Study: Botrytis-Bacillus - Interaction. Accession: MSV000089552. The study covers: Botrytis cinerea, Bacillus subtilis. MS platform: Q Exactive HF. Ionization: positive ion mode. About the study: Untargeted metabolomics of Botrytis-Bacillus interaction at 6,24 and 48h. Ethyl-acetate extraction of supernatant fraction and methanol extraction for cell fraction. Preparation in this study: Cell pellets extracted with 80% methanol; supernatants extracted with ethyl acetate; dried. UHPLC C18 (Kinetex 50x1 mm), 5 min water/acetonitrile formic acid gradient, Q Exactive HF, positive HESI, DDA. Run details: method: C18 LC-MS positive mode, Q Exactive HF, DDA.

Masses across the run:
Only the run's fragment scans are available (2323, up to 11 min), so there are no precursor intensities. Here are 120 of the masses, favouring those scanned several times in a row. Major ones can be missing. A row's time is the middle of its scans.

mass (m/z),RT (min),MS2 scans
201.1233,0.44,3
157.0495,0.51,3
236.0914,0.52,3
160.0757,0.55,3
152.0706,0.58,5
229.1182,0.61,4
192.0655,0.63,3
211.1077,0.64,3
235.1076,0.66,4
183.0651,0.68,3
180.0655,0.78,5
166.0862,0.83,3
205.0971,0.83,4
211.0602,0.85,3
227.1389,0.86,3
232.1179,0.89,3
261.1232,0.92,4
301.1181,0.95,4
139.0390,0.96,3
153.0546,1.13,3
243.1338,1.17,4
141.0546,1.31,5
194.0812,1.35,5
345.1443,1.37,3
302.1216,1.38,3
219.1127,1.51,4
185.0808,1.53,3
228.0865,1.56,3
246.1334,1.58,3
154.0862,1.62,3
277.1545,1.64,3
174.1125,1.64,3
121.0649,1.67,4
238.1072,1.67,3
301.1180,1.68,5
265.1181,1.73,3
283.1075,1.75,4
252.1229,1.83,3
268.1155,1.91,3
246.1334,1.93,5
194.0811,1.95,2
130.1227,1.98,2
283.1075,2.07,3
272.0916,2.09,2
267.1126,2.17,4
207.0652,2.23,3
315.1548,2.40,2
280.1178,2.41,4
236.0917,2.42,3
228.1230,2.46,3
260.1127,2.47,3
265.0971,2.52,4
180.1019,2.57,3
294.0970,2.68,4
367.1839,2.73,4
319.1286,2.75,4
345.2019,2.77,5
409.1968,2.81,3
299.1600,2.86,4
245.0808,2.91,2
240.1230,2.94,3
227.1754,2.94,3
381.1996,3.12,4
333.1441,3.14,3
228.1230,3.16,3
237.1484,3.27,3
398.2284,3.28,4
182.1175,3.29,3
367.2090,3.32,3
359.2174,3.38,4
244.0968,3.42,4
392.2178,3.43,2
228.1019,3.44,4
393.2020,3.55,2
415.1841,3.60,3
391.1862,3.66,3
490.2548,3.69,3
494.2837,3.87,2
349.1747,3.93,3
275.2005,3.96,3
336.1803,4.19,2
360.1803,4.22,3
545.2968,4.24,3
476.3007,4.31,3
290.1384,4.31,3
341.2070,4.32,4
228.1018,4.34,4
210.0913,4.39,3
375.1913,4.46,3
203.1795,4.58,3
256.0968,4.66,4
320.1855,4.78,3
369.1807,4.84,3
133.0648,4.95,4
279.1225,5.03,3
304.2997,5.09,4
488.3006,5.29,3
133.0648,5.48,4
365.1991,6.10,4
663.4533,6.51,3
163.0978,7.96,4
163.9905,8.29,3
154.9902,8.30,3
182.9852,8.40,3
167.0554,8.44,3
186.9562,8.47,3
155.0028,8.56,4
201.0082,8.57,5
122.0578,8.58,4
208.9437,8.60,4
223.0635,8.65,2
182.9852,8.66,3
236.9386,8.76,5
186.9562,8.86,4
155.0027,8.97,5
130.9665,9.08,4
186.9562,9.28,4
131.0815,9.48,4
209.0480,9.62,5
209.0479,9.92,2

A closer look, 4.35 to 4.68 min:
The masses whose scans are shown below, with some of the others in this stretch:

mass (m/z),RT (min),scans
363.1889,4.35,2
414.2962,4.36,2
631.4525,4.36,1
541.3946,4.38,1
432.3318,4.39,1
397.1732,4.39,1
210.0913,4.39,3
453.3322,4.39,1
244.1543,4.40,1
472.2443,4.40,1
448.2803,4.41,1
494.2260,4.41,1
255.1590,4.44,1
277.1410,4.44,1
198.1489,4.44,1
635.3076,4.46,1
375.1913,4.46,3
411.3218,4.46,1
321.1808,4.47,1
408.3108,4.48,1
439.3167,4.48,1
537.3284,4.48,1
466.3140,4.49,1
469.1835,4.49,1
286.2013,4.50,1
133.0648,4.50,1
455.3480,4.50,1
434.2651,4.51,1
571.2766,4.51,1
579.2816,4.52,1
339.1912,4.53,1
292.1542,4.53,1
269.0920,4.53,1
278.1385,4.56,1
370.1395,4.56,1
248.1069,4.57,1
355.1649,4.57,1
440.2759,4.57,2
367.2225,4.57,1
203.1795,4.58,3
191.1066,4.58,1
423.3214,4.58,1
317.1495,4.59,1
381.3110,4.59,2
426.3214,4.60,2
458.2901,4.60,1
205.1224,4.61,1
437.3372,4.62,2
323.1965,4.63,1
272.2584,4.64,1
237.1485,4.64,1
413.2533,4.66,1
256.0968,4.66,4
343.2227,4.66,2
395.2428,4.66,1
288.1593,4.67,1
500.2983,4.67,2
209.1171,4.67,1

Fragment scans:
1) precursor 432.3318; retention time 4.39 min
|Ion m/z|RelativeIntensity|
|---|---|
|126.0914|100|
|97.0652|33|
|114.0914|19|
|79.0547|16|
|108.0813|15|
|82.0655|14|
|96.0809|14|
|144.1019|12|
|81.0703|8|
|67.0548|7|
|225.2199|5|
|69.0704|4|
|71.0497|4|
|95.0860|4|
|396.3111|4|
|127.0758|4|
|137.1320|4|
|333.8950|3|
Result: Best ion formula, uncertain: C23H46NO6+. Estimated probability 0.51.
Fragment ions:
- 97.0652 C6H9O+
- 95.0860 C7H11+
- 81.0703 C6H9+
- 79.0547 C6H7+
- 71.0497 C4H7O+
- 69.0704 C5H9+
- 67.0548 C5H7+

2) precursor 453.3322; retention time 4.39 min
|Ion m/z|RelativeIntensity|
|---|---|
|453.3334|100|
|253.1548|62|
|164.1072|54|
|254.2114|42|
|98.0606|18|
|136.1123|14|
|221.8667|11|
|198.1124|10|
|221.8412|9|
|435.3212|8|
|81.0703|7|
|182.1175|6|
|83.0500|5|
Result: Composition C25H45N2O5+; not identified further. Estimated probability 0.96.
Fragment ions:
- 453.3334 precursor
- 254.2114 C15H28NO2+
- 253.1548 C13H21N2O3+
- 198.1124 C10H16NO3+
- 182.1175 C10H16NO2+
- 164.1072 C10H14NO+
- 136.1123 C9H14N+
- 98.0606 C5H8NO+
- 83.0500 C5H7O+
- 81.0703 C6H9+

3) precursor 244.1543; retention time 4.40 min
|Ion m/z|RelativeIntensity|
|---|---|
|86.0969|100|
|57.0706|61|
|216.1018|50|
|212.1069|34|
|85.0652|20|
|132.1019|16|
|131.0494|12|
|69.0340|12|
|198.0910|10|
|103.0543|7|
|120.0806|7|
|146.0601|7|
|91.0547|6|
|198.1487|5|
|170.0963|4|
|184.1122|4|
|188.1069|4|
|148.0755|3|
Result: Composition C12H22NO4+; not identified further. Estimated probability 1.00. Class: Carboxylic acids and derivatives.
Fragment ions:
- 198.1487 C11H20NO2+
- 146.0601 C9H8NO+
- 132.1019 C6H14NO2+
- 131.0494 C9H7O+
- 120.0806 C8H10N+
- 103.0543 C8H7+
- 91.0547 C7H7+
- 86.0969 C5H12N+
- 85.0652 C5H9O+
- 69.0340 C4H5O+
- 57.0706 C4H9+

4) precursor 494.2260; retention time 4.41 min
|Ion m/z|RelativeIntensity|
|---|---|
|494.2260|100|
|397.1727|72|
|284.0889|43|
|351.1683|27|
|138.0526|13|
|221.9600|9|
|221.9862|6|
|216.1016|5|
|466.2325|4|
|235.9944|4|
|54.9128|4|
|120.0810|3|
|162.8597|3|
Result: Likely formula C25H33N3O6 ([M+Na]+, ion C25H33N3NaO6+). Estimated probability 0.94.
Fragment ions:
- 494.2260 precursor
- 466.2325 C24H33N3NaO5+
- 351.1683 C19H24N2NaO3+
- 216.1016 C13H14NO2+
- 138.0526 C5H9NNaO2+
- 120.0810 C8H10N+

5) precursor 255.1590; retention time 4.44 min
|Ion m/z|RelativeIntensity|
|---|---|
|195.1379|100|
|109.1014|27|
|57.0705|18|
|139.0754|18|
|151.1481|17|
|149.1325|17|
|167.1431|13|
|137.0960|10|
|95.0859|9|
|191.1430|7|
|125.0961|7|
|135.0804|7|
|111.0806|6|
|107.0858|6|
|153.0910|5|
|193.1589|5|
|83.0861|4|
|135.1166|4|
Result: Likely formula C14H22O4 ([M+H]+, ion C14H23O4+). Estimated probability 0.91.
Fragment ions:
- 195.1379 C12H19O2+
- 193.1589 C13H21O+
- 191.1430 C13H19O+
- 167.1431 C11H19O+
- 153.0910 C9H13O2+
- 151.1481 C11H19+
- 149.1325 C11H17+
- 139.0754 C8H11O2+
- 137.0960 C9H13O+
- 135.0804 C9H11O+
- 125.0961 C8H13O+
- 111.0806 C7H11O+
- 109.1014 C8H13+
- 107.0858 C8H11+
- 95.0859 C7H11+
- 57.0705 C4H9+

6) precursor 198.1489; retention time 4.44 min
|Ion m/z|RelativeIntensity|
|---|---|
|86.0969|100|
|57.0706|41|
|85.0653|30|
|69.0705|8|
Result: Composition C11H20NO2+; not identified further. Estimated probability 1.00.
Fragment ions:
- 86.0969 C5H12N+
- 85.0653 C5H9O+
- 69.0705 C5H9+
- 57.0706 C4H9+

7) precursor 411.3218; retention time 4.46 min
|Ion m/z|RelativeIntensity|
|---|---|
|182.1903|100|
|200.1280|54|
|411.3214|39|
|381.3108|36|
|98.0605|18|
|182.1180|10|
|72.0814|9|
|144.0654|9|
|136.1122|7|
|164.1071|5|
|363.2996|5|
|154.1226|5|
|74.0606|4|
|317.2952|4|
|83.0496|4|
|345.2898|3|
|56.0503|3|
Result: Composition C23H43N2O4+; not identified further. Estimated probability 0.97.
Fragment ions:
- 411.3214 precursor
- 381.3108 C22H41N2O3+
- 317.2952 C21H37N2+
- 200.1280 C10H18NO3+
- 182.1903 C12H24N+
- 182.1180 C10H16NO2+
- 164.1071 C10H14NO+
- 154.1226 C9H16NO+
- 144.0654 C6H10NO3+
- 136.1122 C9H14N+
- 98.0605 C5H8NO+
- 83.0496 C5H7O+
- 74.0606 C3H8NO+
- 72.0814 C4H10N+

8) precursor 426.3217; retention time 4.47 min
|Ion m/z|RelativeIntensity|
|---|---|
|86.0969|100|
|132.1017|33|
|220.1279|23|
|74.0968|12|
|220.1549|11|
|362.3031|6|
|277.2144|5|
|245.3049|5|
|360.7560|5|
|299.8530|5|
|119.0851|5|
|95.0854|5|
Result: Likely formula C24H43NO5 ([M+H]+, ion C24H44NO5+). Estimated probability 0.76. Class: Carboxylic acids and derivatives.
Fragment ions:
- 220.1549 C10H22NO4+
- 132.1017 C6H14NO2+
- 119.0851 C9H11+
- 95.0854 C7H11+
- 86.0969 C5H12N+
- 74.0968 C4H12N+

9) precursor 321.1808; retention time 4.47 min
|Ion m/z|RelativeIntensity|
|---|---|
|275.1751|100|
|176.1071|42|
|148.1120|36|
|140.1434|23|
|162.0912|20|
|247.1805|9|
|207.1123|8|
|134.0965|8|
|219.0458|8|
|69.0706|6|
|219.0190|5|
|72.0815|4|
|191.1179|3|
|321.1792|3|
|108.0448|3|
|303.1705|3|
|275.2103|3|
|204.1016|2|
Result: Composition C17H25N2O4+; not identified further. Estimated probability 0.99. Class: Carboxylic acids and derivatives.
Fragment ions:
- 321.1792 precursor
- 275.1751 C16H23N2O2+
- 247.1805 C15H23N2O+
- 207.1123 C11H15N2O2+
- 176.1071 C11H14NO+
- 162.0912 C10H12NO+
- 148.1120 C10H14N+
- 140.1434 C9H18N+
- 134.0965 C9H12N+
- 72.0815 C4H10N+
- 69.0706 C5H9+

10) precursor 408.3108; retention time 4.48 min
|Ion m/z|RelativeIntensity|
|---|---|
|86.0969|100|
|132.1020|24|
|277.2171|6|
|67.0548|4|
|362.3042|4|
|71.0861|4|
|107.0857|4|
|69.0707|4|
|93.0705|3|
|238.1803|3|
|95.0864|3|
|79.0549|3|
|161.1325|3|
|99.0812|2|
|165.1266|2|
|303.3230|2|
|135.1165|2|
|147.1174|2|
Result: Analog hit: FA 16:2 amide of leucine | [M+H]+ | delta +42.0106 | +C2H2O. (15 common, 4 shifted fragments) Likely C24H41NO4, observed as [M+H]+. The link is tentative.
Fragment ions:
- 277.2171 C18H29O2+
- 161.1325 C12H17+
- 147.1174 C11H15+
- 135.1165 C10H15+
- 132.1020 C6H14NO2+
- 107.0857 C8H11+
- 99.0812 C6H11O+
- 95.0864 C7H11+
- 93.0705 C7H9+
- 86.0969 C5H12N+
- 79.0549 C6H7+
- 71.0861 C5H11+
- 69.0707 C5H9+
- 67.0548 C5H7+

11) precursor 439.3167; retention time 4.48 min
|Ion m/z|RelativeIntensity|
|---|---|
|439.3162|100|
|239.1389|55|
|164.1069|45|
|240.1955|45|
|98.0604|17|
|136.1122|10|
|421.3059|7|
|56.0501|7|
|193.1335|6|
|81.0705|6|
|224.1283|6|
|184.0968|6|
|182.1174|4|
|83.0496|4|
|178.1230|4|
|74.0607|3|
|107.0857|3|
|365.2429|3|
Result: Composition C24H43N2O5+; not identified further. Estimated probability 0.99.
Fragment ions:
- 439.3162 precursor
- 421.3059 C24H41N2O4+
- 240.1955 C14H26NO2+
- 239.1389 C12H19N2O3+
- 224.1283 C12H18NO3+
- 193.1335 C11H17N2O+
- 184.0968 C9H14NO3+
- 182.1174 C10H16NO2+
- 178.1230 C11H16NO+
- 164.1069 C10H14NO+
- 136.1122 C9H14N+
- 107.0857 C8H11+
- 98.0604 C5H8NO+
- 83.0496 C5H7O+
- 81.0705 C6H9+
- 74.0607 C3H8NO+
- 56.0501 C3H6N+

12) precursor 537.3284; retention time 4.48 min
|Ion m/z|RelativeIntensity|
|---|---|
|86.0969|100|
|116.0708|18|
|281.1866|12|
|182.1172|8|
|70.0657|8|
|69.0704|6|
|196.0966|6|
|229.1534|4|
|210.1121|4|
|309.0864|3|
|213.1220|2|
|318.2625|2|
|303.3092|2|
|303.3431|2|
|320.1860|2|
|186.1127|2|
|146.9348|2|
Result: Composition C27H45N4O7+; not identified further. Estimated probability 0.98. Class: Carboxylic acids and derivatives.
Fragment ions:
- 281.1866 C15H25N2O3+
- 196.0966 C10H14NO3+
- 182.1172 C10H16NO2+
- 116.0708 C5H10NO2+
- 86.0969 C5H12N+
- 70.0657 C4H8N+
- 69.0704 C5H9+

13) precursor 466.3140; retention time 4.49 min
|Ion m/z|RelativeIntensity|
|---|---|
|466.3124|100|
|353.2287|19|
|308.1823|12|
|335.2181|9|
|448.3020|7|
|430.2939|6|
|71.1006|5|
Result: Likely formula C24H45NO6 ([M+Na]+, ion C24H45NNaO6+).

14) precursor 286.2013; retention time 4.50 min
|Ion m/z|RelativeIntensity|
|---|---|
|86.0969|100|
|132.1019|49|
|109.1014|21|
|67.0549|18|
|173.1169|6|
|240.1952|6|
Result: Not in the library, but it fragments like 3-hydroxydecanoyl leucine (CCCCCCCC(O)CC(=O)NC(CC(C)C)C(=O)O) offset by -16.0313 = -CH4. (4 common, 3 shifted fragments) So [M+H]+ of C15H27NO4. The scaffold is a hypothesis.
Fragment ions:
- 132.1019 C6H14NO2+
- 109.1014 C8H13+
- 86.0969 C5H12N+
- 67.0549 C5H7+

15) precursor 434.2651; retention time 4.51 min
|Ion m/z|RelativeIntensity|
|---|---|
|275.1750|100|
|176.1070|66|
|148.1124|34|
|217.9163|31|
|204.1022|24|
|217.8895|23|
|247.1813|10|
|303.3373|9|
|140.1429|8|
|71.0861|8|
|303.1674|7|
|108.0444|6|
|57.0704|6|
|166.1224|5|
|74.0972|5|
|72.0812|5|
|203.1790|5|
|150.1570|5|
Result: Low-mass fragments fit 148.1124 C10H14N+, 108.0444 C6H6NO+, 72.0812 C4H10N+, 71.0861 C5H11+, 57.0704 C4H9+.

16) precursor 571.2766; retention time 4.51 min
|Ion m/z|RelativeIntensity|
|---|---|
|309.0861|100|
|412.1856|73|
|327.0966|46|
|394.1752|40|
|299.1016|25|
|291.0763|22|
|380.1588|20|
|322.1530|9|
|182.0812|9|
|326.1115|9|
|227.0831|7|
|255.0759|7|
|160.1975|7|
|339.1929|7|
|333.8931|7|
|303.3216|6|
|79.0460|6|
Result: Candidate ion formulas, none certain: C25H45N2NaO9P+ 0.09.

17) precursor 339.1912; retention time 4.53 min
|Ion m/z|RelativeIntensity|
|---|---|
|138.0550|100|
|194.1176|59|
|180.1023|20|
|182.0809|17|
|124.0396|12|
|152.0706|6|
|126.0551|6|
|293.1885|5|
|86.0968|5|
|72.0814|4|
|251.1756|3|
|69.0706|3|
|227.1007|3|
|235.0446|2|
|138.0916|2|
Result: Likely formula C17H26N2O5 ([M+H]+, ion C17H27N2O5+). Estimated probability 0.98. Class: Carboxylic acids and derivatives.
Fragment ions:
- 194.1176 C11H16NO2+
- 182.0809 C9H12NO3+
- 180.1023 C10H14NO2+
- 152.0706 C8H10NO2+
- 138.0550 C7H8NO2+
- 126.0551 C6H8NO2+
- 124.0396 C6H6NO2+
- 86.0968 C5H12N+

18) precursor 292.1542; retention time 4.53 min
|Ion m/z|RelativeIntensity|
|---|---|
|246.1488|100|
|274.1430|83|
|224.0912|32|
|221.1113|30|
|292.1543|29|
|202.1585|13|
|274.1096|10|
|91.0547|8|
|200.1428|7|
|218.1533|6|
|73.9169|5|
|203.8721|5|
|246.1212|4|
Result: Likely formula C16H21NO4 ([M+H]+, ion C16H22NO4+). Estimated probability 0.94. Class: Carboxylic acids and derivatives.
Fragment ions:
- 292.1543 precursor
- 246.1488 C15H20NO2+
- 224.0912 C11H14NO4+
- 202.1585 C14H20N+
- 200.1428 C14H18N+
- 91.0547 C7H7+

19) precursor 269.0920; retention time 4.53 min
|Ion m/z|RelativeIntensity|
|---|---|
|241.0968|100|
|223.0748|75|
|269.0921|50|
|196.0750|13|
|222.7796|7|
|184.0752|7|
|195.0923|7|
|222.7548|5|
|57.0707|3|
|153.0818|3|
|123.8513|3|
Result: Likely formula C15H12N2O3 ([M+H]+, ion C15H13N2O3+). Estimated probability 0.93.
Fragment ions:
- 269.0921 precursor
- 241.0968 C14H13N2O2+
- 195.0923 C13H11N2+
- 184.0752 C12H10NO+
Chance of each structure for C15H12N2O3 [M+H]+:
- CCC(=O)c1nc(C(=O)O)cc2c1[nH]c1ccccc12 (in silico) (14%)
- 1-acetyl-4-methyl-9H-pyrido[3,4-b]indole-3-carboxylic acid, CC(=O)c1nc(C(=O)O)c(C)c2c1[nH]c1ccccc12 (11%)
- CC(=O)c1nc(C(=O)O)cc2c3ccccc3n(C)c12 (in silico) (5%)
- none of these (70%)

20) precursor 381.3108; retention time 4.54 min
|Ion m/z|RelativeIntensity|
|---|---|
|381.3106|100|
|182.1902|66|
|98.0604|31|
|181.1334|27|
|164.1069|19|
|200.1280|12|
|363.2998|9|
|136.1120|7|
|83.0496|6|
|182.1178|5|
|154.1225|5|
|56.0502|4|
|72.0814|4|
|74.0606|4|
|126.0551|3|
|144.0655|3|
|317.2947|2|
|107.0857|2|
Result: Likely formula C22H40N2O3 ([M+H]+, ion C22H41N2O3+). Estimated probability 0.87.
Fragment ions:
- 381.3106 precursor
- 200.1280 C10H18NO3+
- 182.1902 C12H24N+
- 182.1178 C10H16NO2+
- 181.1334 C10H17N2O+
- 164.1069 C10H14NO+
- 154.1225 C9H16NO+
- 144.0655 C6H10NO3+
- 136.1120 C9H14N+
- 126.0551 C6H8NO2+
- 98.0604 C5H8NO+
- 83.0496 C5H7O+
- 74.0606 C3H8NO+
- 72.0814 C4H10N+
- 56.0502 C3H6N+
Chance of each structure for C22H40N2O3 [M+H]+:
- CC1(C)CC2(CC(C)(C)N1O)OC1(CCCCCCCCCCC1)NC2=O (29%)
- CC1(C)CC2(CC(C)(CO)N1)OC1(CCCCCCCCCCC1)NC2=O (in silico) (4%)
- none of these (67%)

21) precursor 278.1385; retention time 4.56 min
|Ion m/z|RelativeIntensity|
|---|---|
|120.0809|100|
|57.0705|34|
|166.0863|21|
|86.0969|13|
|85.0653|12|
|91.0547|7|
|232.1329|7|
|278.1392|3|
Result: Likely formula C15H19NO4 ([M+H]+, ion C15H20NO4+). Estimated probability 0.99. Class: Carboxylic acids and derivatives.
Fragment ions:
- 278.1392 precursor
- 232.1329 C14H18NO2+
- 166.0863 C9H12NO2+
- 120.0809 C8H10N+
- 91.0547 C7H7+
- 86.0969 C5H12N+
- 85.0653 C5H9O+
- 57.0705 C4H9+
Chance of each structure for C15H19NO4 [M+H]+:
- CC(C)CC(=O)C(=O)NC(Cc1ccccc1)C(=O)O (in silico) (15%)
- CCC(C)C(=O)C(=O)NC(Cc1ccccc1)C(=O)O (in silico) (3%)
- none of these (82%)

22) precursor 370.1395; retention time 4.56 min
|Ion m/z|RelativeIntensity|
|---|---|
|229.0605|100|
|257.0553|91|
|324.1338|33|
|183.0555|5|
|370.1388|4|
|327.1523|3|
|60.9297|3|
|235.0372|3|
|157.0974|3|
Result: Likely formula C19H19N3O5 ([M+H]+, ion C19H20N3O5+). Estimated probability 0.97. Class: Carboxylic acids and derivatives.
Fragment ions:
- 370.1388 precursor
- 257.0553 C13H9N2O4+
- 229.0605 C12H9N2O3+
- 183.0555 C11H7N2O+

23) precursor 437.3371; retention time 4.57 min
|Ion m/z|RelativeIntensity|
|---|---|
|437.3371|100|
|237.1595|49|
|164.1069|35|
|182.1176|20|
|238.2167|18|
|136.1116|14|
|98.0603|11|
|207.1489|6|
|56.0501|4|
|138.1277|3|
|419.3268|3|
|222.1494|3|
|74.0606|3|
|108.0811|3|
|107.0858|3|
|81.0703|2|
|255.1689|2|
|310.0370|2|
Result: Likely formula C25H44N2O4 ([M+H]+, ion C25H45N2O4+). Estimated probability 0.71.
Fragment ions:
- 437.3371 precursor
- 419.3268 C25H43N2O3+
- 238.2167 C15H28NO+
- 237.1595 C13H21N2O2+
- 222.1494 C13H20NO2+
- 207.1489 C12H19N2O+
- 182.1176 C10H16NO2+
- 164.1069 C10H14NO+
- 138.1277 C9H16N+
- 136.1116 C9H14N+
- 108.0811 C7H10N+
- 107.0858 C8H11+
- 98.0603 C5H8NO+
- 81.0703 C6H9+
- 74.0606 C3H8NO+
- 56.0501 C3H6N+

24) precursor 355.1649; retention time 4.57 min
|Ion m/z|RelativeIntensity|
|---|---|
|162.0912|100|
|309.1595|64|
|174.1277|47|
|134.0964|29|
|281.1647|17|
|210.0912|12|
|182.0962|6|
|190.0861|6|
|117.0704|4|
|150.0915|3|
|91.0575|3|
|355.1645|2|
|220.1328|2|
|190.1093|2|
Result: Likely formula C20H22N2O4 ([M+H]+, ion C20H23N2O4+). Estimated probability 0.98. Class: Carboxylic acids and derivatives.
Fragment ions:
- 355.1645 precursor
- 309.1595 C19H21N2O2+
- 281.1647 C18H21N2O+
- 210.0912 C14H12NO+
- 190.0861 C11H12NO2+
- 182.0962 C13H12N+
- 174.1277 C12H16N+
- 162.0912 C10H12NO+
- 134.0964 C9H12N+
- 117.0704 C9H9+

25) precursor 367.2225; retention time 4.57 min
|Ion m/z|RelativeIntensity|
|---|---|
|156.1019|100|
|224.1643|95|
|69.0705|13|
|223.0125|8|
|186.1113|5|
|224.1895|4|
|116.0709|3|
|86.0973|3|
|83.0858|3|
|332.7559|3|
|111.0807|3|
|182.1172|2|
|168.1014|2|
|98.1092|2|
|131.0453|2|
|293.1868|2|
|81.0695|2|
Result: Likely formula C19H30N2O5 ([M+H]+, ion C19H31N2O5+). Estimated probability 0.86. Class: Carboxylic acids and derivatives.
Fragment ions:
- 224.1643 C13H22NO2+
- 156.1019 C8H14NO2+
- 69.0705 C5H9+

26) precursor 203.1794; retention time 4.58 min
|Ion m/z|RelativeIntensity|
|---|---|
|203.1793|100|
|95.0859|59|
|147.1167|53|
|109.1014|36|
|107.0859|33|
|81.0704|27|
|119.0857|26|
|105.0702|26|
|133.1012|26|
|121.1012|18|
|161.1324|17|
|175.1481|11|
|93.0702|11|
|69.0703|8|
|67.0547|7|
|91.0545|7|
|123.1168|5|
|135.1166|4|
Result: Composition C15H23+; not identified further. Estimated probability 1.00.
Fragment ions:
- 203.1793 precursor
- 175.1481 C13H19+
- 161.1324 C12H17+
- 147.1167 C11H15+
- 135.1166 C10H15+
- 133.1012 C10H13+
- 123.1168 C9H15+
- 121.1012 C9H13+
- 119.0857 C9H11+
- 109.1014 C8H13+
- 107.0859 C8H11+
- 105.0702 C8H9+
- 95.0859 C7H11+
- 93.0702 C7H9+
- 91.0545 C7H7+
- 81.0704 C6H9+
- 69.0703 C5H9+
- 67.0547 C5H7+

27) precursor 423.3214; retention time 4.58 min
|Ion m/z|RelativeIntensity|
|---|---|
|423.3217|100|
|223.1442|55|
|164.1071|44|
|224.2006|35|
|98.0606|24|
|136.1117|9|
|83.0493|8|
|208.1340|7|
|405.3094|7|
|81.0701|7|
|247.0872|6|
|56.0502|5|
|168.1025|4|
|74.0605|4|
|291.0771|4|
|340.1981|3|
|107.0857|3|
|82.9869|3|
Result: Composition C24H43N2O4+; not identified further. Estimated probability 0.97.
Fragment ions:
- 423.3217 precursor
- 224.2006 C14H26NO+
- 223.1442 C12H19N2O2+
- 208.1340 C12H18NO2+
- 168.1025 C9H14NO2+
- 164.1071 C10H14NO+
- 136.1117 C9H14N+
- 107.0857 C8H11+
- 98.0606 C5H8NO+
- 83.0493 C5H7O+
- 81.0701 C6H9+
- 74.0605 C3H8NO+
- 56.0502 C3H6N+

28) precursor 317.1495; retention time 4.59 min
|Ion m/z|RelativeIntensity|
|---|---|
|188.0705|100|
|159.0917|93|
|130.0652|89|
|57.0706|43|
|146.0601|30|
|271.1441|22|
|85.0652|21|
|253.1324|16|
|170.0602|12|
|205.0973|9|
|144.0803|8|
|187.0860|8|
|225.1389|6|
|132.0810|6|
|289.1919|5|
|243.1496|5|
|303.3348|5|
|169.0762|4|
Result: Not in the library, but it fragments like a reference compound (CCC(=O)NC(Cc1c[nH]c2ccccc12)C(=O)O) offset by +56.0262 = +C3H4O. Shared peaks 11, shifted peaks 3. Likely C17H20N2O4, observed as [M+H]+. The scaffold is a hypothesis.
Fragment ions:
- 271.1441 C16H19N2O2+
- 205.0973 C11H13N2O2+
- 188.0705 C11H10NO2+
- 187.0860 C11H11N2O+
- 170.0602 C11H8NO+
- 169.0762 C11H9N2+
- 159.0917 C10H11N2+
- 146.0601 C9H8NO+
- 144.0803 C10H10N+
- 132.0810 C9H10N+
- 130.0652 C9H8N+

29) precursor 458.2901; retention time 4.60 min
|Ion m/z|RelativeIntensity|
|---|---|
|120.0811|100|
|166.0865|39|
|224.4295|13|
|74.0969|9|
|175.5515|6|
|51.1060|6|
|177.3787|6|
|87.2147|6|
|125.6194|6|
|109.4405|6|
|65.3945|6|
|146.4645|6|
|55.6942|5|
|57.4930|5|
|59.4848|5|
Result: Composition C27H40NO5+; not identified further. Estimated probability 1.00.
Fragment ions:
- 166.0865 C9H12NO2+
- 120.0811 C8H10N+
- 74.0969 C4H12N+

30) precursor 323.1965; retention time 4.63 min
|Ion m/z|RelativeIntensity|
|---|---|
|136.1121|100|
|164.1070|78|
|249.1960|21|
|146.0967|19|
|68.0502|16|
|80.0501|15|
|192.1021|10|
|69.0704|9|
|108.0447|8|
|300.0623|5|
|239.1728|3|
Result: Likely formula C17H26N2O4 ([M+H]+, ion C17H27N2O4+). Estimated probability 0.87. Class: Carboxylic acids and derivatives.
Fragment ions:
- 249.1960 C15H25N2O+
- 192.1021 C11H14NO2+
- 164.1070 C10H14NO+
- 146.0967 C10H12N+
- 136.1121 C9H14N+
- 108.0447 C6H6NO+
- 80.0501 C5H6N+
- 69.0704 C5H9+
- 68.0502 C4H6N+

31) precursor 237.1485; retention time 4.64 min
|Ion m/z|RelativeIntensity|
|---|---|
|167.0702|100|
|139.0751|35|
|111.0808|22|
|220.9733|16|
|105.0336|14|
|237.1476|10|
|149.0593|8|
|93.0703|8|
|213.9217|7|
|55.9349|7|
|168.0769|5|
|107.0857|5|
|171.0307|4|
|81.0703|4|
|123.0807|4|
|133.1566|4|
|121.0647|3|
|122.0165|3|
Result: Likely formula C14H20O3 ([M+H]+, ion C14H21O3+). Estimated probability 0.85.
Fragment ions:
- 237.1476 precursor
- 167.0702 C9H11O3+
- 149.0593 C9H9O2+
- 139.0751 C8H11O2+
- 123.0807 C8H11O+
- 111.0808 C7H11O+
- 107.0857 C8H11+
- 105.0336 C7H5O+
- 93.0703 C7H9+
- 81.0703 C6H9+

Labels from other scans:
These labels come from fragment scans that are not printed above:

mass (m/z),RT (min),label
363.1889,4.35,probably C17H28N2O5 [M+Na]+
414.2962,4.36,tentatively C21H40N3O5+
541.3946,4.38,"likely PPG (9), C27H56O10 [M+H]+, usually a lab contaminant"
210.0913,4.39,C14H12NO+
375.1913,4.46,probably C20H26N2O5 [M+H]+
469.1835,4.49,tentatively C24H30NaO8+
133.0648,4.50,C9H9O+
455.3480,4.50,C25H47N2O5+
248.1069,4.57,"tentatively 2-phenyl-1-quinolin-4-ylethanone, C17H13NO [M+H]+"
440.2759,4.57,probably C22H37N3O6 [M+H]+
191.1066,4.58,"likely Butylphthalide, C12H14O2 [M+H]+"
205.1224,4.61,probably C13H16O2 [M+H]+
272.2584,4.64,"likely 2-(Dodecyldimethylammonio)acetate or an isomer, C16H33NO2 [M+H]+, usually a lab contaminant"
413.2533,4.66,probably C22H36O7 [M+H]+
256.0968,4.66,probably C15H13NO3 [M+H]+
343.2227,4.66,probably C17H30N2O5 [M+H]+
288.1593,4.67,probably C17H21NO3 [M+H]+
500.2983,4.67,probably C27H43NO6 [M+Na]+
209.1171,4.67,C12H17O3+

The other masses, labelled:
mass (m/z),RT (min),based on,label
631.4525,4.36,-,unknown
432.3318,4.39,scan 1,tentatively C23H46NO6+
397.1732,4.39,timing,probably [M+Na]+ of the molecule that gives 375.1913 (C20H26N2O5)
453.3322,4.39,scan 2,C25H45N2O5+
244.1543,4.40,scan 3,C12H22NO4+
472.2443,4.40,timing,probably [M+H]+ of the molecule that gives 494.2260 (C25H33N3O6)
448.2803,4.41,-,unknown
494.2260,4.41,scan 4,probably C25H33N3O6 [M+Na]+
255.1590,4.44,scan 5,probably C14H22O4 [M+H]+
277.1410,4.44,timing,probably [M+Na]+ of the molecule that gives 255.1590 (C14H22O4)
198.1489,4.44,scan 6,C11H20NO2+
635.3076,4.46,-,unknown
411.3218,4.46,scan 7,C23H43N2O4+
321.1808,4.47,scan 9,C17H25N2O4+
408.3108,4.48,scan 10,probably C24H41NO4 [M+H]+
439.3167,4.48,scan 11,C24H43N2O5+
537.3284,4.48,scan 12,C27H45N4O7+
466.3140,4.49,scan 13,probably C24H45NO6 [M+Na]+
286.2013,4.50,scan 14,probably C15H27NO4 [M+H]+
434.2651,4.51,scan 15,unknown
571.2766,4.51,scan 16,unknown
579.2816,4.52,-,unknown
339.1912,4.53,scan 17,probably C17H26N2O5 [M+H]+
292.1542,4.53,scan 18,probably C16H21NO4 [M+H]+
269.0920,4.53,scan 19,probably C15H12N2O3 [M+H]+
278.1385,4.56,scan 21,probably C15H19NO4 [M+H]+
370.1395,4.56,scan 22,probably C19H19N3O5 [M+H]+
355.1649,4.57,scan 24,probably C20H22N2O4 [M+H]+
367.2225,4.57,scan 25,probably C19H30N2O5 [M+H]+
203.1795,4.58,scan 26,C15H23+
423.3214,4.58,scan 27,C24H43N2O4+
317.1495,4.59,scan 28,probably C17H20N2O4 [M+H]+
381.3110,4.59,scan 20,probably C22H40N2O3 [M+H]+
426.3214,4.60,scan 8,probably C24H43NO5 [M+H]+
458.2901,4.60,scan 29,C27H40NO5+
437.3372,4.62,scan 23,probably C25H44N2O4 [M+H]+
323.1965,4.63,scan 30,probably C17H26N2O4 [M+H]+
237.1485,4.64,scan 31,probably C14H20O3 [M+H]+
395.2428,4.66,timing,probably [M+H-H2O]+ of the molecule that gives 413.2533 (C22H36O7)

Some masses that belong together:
- At 4.41 min, 2 masses probably come from one molecule, C25H33N3O6: 494.2260 [M+Na]+ and 472.2443 [M+H]+.
- At 4.44 min, 2 masses probably come from one molecule, C14H22O4: 255.1590 [M+H]+ and 277.1410 [M+Na]+.
- At 4.46 min, 2 masses probably come from one molecule, C20H26N2O5: 375.1913 [M+H]+ and 397.1732 [M+Na]+.
- At 4.66 min, 2 masses probably come from one molecule, C22H36O7: 413.2533 [M+H]+ and 395.2428 [M+H-H2O]+.